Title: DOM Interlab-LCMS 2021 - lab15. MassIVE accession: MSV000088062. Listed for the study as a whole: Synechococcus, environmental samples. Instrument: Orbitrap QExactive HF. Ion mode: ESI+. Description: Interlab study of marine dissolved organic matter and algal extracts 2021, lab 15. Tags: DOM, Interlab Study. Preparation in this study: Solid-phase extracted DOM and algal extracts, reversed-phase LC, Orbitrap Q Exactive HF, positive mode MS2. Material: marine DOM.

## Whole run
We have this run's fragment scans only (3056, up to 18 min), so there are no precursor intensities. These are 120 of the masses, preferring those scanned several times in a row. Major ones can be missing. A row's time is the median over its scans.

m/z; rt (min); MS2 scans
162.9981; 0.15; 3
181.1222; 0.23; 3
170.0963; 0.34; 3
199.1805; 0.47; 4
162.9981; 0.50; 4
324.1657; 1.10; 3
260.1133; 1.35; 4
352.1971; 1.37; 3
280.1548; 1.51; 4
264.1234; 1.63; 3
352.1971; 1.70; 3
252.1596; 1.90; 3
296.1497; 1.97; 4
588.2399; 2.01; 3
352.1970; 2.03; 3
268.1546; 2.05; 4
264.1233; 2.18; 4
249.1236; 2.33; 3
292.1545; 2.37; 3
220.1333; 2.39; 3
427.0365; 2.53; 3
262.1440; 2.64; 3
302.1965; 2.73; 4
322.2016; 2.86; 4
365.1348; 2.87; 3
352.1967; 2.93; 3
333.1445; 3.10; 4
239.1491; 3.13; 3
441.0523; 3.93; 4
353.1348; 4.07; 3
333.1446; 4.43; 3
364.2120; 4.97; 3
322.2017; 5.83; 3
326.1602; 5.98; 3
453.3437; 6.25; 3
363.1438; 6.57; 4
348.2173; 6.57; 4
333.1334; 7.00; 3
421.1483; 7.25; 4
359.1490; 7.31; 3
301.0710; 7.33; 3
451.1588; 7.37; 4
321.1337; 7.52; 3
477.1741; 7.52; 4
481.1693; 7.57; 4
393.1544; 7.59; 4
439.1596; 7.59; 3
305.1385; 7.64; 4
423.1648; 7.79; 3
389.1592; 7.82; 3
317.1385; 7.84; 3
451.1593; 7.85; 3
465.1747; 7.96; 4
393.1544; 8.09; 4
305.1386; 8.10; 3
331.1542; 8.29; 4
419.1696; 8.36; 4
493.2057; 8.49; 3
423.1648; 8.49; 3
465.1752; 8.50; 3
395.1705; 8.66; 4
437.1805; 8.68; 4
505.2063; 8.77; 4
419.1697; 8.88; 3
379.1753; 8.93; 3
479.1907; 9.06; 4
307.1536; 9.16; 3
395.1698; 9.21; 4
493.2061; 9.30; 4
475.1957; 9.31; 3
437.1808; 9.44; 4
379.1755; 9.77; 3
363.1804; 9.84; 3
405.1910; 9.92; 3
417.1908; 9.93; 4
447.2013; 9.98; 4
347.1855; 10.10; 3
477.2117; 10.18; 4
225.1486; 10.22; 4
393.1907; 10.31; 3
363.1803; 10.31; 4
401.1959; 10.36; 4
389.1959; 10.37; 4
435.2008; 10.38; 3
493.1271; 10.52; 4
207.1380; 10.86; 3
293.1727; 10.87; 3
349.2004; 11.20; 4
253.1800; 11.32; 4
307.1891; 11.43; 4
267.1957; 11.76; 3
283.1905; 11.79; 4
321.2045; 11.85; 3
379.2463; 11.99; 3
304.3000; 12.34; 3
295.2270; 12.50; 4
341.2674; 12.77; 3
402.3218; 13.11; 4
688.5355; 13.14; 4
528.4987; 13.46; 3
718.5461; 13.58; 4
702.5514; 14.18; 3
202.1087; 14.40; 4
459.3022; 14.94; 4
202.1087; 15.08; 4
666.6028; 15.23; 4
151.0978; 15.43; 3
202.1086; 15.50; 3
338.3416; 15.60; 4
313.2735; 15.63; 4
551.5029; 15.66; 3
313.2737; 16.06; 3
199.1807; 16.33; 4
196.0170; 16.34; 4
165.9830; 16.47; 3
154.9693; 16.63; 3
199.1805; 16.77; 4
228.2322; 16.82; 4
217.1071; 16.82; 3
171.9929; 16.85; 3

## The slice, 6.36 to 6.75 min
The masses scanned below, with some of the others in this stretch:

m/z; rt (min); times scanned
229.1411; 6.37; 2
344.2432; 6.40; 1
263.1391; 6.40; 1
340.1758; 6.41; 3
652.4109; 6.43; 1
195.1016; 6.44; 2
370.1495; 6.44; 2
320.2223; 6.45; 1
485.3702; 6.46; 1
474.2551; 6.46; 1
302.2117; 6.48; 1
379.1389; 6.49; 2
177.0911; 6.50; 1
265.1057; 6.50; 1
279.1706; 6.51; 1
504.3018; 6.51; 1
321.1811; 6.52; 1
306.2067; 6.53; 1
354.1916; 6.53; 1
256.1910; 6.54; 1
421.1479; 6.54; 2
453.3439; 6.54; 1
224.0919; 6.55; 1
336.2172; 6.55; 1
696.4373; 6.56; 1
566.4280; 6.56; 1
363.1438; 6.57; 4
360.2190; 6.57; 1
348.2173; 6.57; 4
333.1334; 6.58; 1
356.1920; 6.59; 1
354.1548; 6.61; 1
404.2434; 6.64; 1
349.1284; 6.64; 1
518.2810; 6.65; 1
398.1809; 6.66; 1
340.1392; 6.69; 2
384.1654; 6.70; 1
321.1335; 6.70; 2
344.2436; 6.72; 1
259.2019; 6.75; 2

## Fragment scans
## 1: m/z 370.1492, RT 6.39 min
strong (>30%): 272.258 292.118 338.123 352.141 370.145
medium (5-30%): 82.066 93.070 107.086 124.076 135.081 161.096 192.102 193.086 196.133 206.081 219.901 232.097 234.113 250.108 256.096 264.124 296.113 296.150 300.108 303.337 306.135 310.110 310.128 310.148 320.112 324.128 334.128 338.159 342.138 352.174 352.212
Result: Best ion formula, uncertain: C17H24NO8+. This scan alone may not settle the call. Estimated probability 0.84.
Assigned peaks:
m/z 352.141 C17H22NO7+ (H2O lost)
m/z 306.135 C16H20NO5+ (CH2O2 + H2O lost)
m/z 300.108 C13H18NO7+ (C4H6O lost)
m/z 296.150 C15H22NO5+ (C2H2O3 lost)
m/z 296.113 C14H18NO6+ (C3H6O2 lost)
m/z 292.118 C15H18NO5+ (C2H6O3 lost)
m/z 264.124 C14H18NO4+
m/z 250.108 C13H16NO4+
m/z 234.113 C13H16NO3+
m/z 232.097 C13H14NO3+
m/z 206.081 C11H12NO3+
m/z 196.133 C11H18NO2+
m/z 193.086 C11H13O3+
m/z 192.102 C11H14NO2+
m/z 161.096 C11H13O+
m/z 135.081 C9H11O+
m/z 124.076 C7H10NO+
m/z 107.086 C8H11+
m/z 93.070 C7H9+
m/z 82.066 C5H8N+

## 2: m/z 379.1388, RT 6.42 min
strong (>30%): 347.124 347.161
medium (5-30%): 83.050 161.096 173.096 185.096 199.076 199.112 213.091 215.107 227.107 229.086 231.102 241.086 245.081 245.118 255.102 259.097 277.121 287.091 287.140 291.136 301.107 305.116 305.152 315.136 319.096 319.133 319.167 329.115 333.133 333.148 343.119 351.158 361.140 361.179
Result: Best ion formula, uncertain: C19H23O8+.

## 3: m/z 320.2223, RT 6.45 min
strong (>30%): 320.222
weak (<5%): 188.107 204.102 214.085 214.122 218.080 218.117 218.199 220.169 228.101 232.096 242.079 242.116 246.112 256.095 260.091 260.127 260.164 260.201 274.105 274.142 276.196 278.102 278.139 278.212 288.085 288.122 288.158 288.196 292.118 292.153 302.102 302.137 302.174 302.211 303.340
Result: Best ion formula, uncertain: C19H30NO3+.

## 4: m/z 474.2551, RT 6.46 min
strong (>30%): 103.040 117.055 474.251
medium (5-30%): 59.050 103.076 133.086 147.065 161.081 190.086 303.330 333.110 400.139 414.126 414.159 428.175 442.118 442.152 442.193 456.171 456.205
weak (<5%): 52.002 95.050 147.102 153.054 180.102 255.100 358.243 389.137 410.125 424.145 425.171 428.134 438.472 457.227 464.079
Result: Best ion formula, uncertain: C19H40NO12+. Estimated probability 0.78. Class: Carboxylic acids and derivatives.
Assigned peaks:
m/z 474.251 C19H40NO12+ (precursor)
m/z 190.086 C11H12NO2+
m/z 180.102 C10H14NO2+
m/z 161.081 C7H13O4+
m/z 153.054 C8H9O3+
m/z 147.102 C7H15O3+
m/z 147.065 C6H11O4+
m/z 133.086 C6H13O3+
m/z 117.055 C5H9O3+
m/z 103.076 C5H11O2+
m/z 103.040 C4H7O3+
m/z 95.050 C6H7O+
m/z 59.050 C3H7O+

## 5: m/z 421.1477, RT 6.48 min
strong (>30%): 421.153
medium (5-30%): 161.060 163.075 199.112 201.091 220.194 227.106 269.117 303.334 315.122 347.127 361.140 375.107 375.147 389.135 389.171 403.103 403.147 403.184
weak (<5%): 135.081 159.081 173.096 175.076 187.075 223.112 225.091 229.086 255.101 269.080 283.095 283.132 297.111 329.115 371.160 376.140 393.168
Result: Neutral losses: C2H6O to 375.107. Small ions: 135.081 C9H11O+.

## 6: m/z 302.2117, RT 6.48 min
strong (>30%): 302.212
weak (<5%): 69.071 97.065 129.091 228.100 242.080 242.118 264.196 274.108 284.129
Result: Best ion formula, uncertain: C19H28NO2+. Another ion of the same compound would help confirm this.

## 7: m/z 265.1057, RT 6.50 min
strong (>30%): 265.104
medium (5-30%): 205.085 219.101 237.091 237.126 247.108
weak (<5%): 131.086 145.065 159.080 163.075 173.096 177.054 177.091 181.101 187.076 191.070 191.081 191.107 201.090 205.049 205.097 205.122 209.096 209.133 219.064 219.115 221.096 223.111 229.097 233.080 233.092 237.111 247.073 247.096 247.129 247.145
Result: Neutral losses: H2O to 247.096, CH2O2 to 219.101, C2H4O2 to 205.085, C2H2O3 to 191.107. Small ions: 131.086 C10H11+.

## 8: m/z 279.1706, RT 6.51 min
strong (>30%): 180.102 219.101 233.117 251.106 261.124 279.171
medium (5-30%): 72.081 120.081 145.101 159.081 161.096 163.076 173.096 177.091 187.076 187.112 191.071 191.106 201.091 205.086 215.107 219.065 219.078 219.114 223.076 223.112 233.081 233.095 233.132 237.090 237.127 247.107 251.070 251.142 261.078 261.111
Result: Small ions: 145.101 C11H13+, 120.081 C8H10N+, 72.081 C4H10N+. Possible markers: 120.081 (phenylalanine immonium).

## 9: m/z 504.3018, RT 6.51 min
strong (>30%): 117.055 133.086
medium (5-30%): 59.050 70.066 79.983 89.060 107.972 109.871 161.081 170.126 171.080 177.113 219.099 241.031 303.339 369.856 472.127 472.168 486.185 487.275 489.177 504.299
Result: Best ion formula, uncertain: C21H46NO12+. Estimated probability 0.90.
Assigned peaks:
m/z 504.299 C21H46NO12+ (precursor)
m/z 487.275 C21H43O12+ (NH3 lost)
m/z 177.113 C8H17O4+
m/z 161.081 C7H13O4+
m/z 133.086 C6H13O3+
m/z 117.055 C5H9O3+
m/z 89.060 C4H9O2+
m/z 70.066 C4H8N+
m/z 59.050 C3H7O+
Ranked candidates for C21H42O12 [M+NH4]+:
O=C(O)CCOCCOCCOCCOCCOCCOCCOCCOCCOCCO, p=0.14
COC(=O)COCCOCCOCCOCCOCCOCCOCCOCCOCCO, p=0.06
none of these, p=0.80

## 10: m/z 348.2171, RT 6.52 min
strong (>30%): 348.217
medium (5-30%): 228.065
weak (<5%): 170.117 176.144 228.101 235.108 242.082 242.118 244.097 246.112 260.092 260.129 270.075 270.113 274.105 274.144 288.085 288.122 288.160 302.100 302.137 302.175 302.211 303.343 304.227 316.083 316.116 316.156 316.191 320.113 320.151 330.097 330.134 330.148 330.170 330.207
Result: Composition C20H30NO4+; not identified further. This scan alone may not settle the call.

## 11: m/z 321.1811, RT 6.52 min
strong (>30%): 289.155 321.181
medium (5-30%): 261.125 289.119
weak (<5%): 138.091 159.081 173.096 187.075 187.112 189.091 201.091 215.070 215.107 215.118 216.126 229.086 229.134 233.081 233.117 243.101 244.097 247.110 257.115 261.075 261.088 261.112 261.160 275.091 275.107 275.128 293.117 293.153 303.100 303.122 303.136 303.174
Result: Best ion formula, uncertain: C17H25N2O4+. This scan alone may not settle the call. Estimated probability 0.73.
Assigned peaks:
m/z 321.181 C17H25N2O4+ (precursor)
m/z 289.155 C16H21N2O3+ (CH4O lost)
m/z 261.160 C15H21N2O2+ (C2H4O2 lost)
m/z 261.125 C14H17N2O3+ (C3H8O lost)
m/z 215.118 C13H15N2O+
m/z 215.107 C14H15O2+
m/z 201.091 C13H13O2+
m/z 187.112 C13H15O+
m/z 173.096 C12H13O+
m/z 138.091 C8H12NO+

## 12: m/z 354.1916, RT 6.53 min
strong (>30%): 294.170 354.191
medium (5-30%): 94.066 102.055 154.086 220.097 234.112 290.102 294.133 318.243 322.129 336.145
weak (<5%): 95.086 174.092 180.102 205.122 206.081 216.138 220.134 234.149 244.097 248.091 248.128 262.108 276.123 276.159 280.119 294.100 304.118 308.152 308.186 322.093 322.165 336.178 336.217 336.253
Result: Best ion formula, uncertain: C18H28NO6+. Estimated probability 0.72.
Assigned peaks:
m/z 354.191 C18H28NO6+ (precursor)
m/z 308.186 C17H26NO4+ (CH2O2 lost)
m/z 294.170 C16H24NO4+ (C2H4O2 lost)
m/z 280.119 C14H18NO5+ (C4H10O lost)
m/z 276.123 C15H18NO4+
m/z 234.149 C14H20NO2+
m/z 220.097 C12H14NO3+
m/z 216.138 C14H18NO+
m/z 206.081 C11H12NO3+
m/z 180.102 C10H14NO2+
m/z 154.086 C8H12NO2+
m/z 102.055 C4H8NO2+
m/z 95.086 C7H11+
m/z 94.066 C6H8N+

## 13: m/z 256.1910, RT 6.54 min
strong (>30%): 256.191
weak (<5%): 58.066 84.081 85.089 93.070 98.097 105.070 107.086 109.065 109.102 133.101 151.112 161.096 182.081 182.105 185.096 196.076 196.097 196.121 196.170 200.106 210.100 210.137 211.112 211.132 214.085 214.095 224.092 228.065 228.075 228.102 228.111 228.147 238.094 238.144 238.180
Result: Composition C14H26NO3+; not identified further.

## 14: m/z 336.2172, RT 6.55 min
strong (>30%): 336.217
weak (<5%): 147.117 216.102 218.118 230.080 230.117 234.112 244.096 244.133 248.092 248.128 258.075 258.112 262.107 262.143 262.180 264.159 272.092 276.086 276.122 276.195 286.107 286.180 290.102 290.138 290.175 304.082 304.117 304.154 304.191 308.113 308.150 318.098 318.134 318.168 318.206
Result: Best ion formula, uncertain: C19H30NO4+. This scan alone may not settle the call.

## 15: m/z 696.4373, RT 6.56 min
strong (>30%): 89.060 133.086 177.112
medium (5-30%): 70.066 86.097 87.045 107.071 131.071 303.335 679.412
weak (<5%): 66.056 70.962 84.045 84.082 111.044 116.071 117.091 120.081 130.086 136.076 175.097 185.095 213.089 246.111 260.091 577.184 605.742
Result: Likely HO-PEG15-OH, OCCOCCOCCOCCOCCOCCOCCOCCOCCOCCOCCOCCOCCOCCOCCO (C30H62O16, [M+NH4]+). Estimated probability 0.86. Class: Organooxygen compounds.
Assigned peaks:
m/z 679.412 C30H63O16+ (NH3 lost)
m/z 177.112 C8H17O4+ (*CCOCCOCCOCCO)
m/z 175.097 C8H15O4+
m/z 133.086 C6H13O3+ (*CCOCCOCCO)
m/z 131.071 C6H11O3+
m/z 117.091 C6H13O2+
m/z 111.044 C6H7O2+
m/z 107.071 C4H11O3+ (*OCCOCCO)
m/z 89.060 C4H9O2+ (*CCOCCO)
m/z 87.045 C4H7O2+
Ranked candidates for C30H62O16 [M+NH4]+:
HO-PEG15-OH, OCCOCCOCCOCCOCCOCCOCCOCCOCCOCCOCCOCCOCCOCCOCCO, p=0.86
none of these, p=0.14

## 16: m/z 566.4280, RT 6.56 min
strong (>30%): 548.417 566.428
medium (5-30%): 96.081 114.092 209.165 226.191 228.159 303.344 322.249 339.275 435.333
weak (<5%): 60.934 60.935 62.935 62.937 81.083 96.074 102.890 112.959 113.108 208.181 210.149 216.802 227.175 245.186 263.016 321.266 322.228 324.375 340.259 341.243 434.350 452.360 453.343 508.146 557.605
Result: Tentatively O=C1CCCCCNC(=O)CCCCCNC(=O)CCCCCNC(=O)CCCCCNC(=O)CCCCCN1 (C30H55N5O5, [M+H]+). Estimated probability 0.58.
Assigned peaks:
m/z 566.428 C30H56N5O5+ (precursor)
m/z 548.417 C30H54N5O4+ (H2O lost)
m/z 452.360 C24H46N5O3+
m/z 435.333 C24H43N4O3+
m/z 339.275 C18H35N4O2+
m/z 322.249 C18H32N3O2+
m/z 228.159 C12H22NO3+
m/z 226.191 C12H24N3O+
m/z 210.149 C12H20NO2+
m/z 209.165 C12H21N2O+
m/z 208.181 C12H22N3+
m/z 114.092 C6H12NO+
m/z 113.108 C6H13N2+
m/z 96.081 C6H10N+
Ranked candidates for C30H55N5O5 [M+H]+:
O=C1CCCCCNC(=O)CCCCCNC(=O)CCCCCNC(=O)CCCCCNC(=O)CCCCCN1, p=0.58
none of these, p=0.42

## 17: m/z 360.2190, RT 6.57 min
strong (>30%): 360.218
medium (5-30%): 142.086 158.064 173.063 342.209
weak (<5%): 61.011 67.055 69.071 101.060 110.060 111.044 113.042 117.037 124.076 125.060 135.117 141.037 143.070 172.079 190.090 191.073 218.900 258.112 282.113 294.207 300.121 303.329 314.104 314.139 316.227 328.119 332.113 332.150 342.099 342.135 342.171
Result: Neutral losses: H2O to 342.209. Small ions: 142.086 C7H12NO2+, 135.117 C10H15+, 125.060 C7H9O2+, 124.076 C7H10NO+, 111.044 C6H7O2+, 110.060 C6H8NO+, 101.060 C5H9O2+, 69.071 C5H9+, 67.055 C5H7+.

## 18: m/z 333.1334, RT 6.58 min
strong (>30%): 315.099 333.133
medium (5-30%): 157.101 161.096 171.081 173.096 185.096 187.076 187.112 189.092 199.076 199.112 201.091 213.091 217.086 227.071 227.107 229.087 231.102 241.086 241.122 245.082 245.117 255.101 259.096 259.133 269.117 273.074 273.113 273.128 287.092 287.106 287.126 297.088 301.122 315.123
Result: C18H21O6+; most likely C18H20O6 as [M+H]+. No structure assigned.

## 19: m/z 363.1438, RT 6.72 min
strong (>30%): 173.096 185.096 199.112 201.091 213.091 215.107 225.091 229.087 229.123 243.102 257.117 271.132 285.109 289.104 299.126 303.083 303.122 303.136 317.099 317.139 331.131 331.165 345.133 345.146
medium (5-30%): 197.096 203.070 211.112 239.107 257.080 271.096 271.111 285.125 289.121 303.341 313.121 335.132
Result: C19H23O7+; most likely C19H22O7 as [M+H]+. No structure assigned.

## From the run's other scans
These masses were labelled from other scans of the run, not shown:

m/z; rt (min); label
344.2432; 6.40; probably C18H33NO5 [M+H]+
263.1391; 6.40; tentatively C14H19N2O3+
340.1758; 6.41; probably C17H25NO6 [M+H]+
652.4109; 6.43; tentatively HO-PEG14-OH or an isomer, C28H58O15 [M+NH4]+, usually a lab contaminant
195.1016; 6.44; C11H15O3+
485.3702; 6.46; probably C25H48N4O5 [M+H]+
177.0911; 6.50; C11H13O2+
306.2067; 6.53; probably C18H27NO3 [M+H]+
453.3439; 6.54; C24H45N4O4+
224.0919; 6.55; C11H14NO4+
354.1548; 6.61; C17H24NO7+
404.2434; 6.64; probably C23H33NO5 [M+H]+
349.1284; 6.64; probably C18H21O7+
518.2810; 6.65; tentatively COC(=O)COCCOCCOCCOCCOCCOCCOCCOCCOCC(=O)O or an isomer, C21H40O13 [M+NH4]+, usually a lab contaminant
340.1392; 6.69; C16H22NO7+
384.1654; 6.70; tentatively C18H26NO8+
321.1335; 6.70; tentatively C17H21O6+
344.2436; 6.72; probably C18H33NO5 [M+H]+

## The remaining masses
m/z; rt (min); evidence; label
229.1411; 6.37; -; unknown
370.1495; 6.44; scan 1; tentatively C17H24NO8+
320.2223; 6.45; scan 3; tentatively C19H30NO3+
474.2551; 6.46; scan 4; tentatively C19H40NO12+
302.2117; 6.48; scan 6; tentatively C19H28NO2+
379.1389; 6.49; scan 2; tentatively C19H23O8+
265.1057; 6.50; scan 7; unknown
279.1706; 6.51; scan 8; unknown
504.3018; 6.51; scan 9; tentatively C21H46NO12+
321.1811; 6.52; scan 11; tentatively C17H25N2O4+
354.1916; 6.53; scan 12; tentatively C18H28NO6+
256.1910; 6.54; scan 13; probably C14H26NO3+
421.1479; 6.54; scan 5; unknown
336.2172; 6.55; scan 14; tentatively C19H30NO4+
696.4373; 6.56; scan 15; likely HO-PEG15-OH, C30H62O16 [M+NH4]+, usually a lab contaminant
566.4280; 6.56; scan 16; tentatively O=C1CCCCCNC(=O)CCCCCNC(=O)CCCCCNC(=O)CCCCCNC(=O)CCCCCN1, C30H55N5O5 [M+H]+, usually a lab contaminant
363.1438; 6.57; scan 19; probably C19H22O7 [M+H]+
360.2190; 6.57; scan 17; unknown
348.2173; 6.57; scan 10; probably C20H30NO4+
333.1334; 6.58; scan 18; probably C18H20O6 [M+H]+
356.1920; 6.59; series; probably an ethoxylated polymer, one of a series 44.026 Da apart in neutral mass
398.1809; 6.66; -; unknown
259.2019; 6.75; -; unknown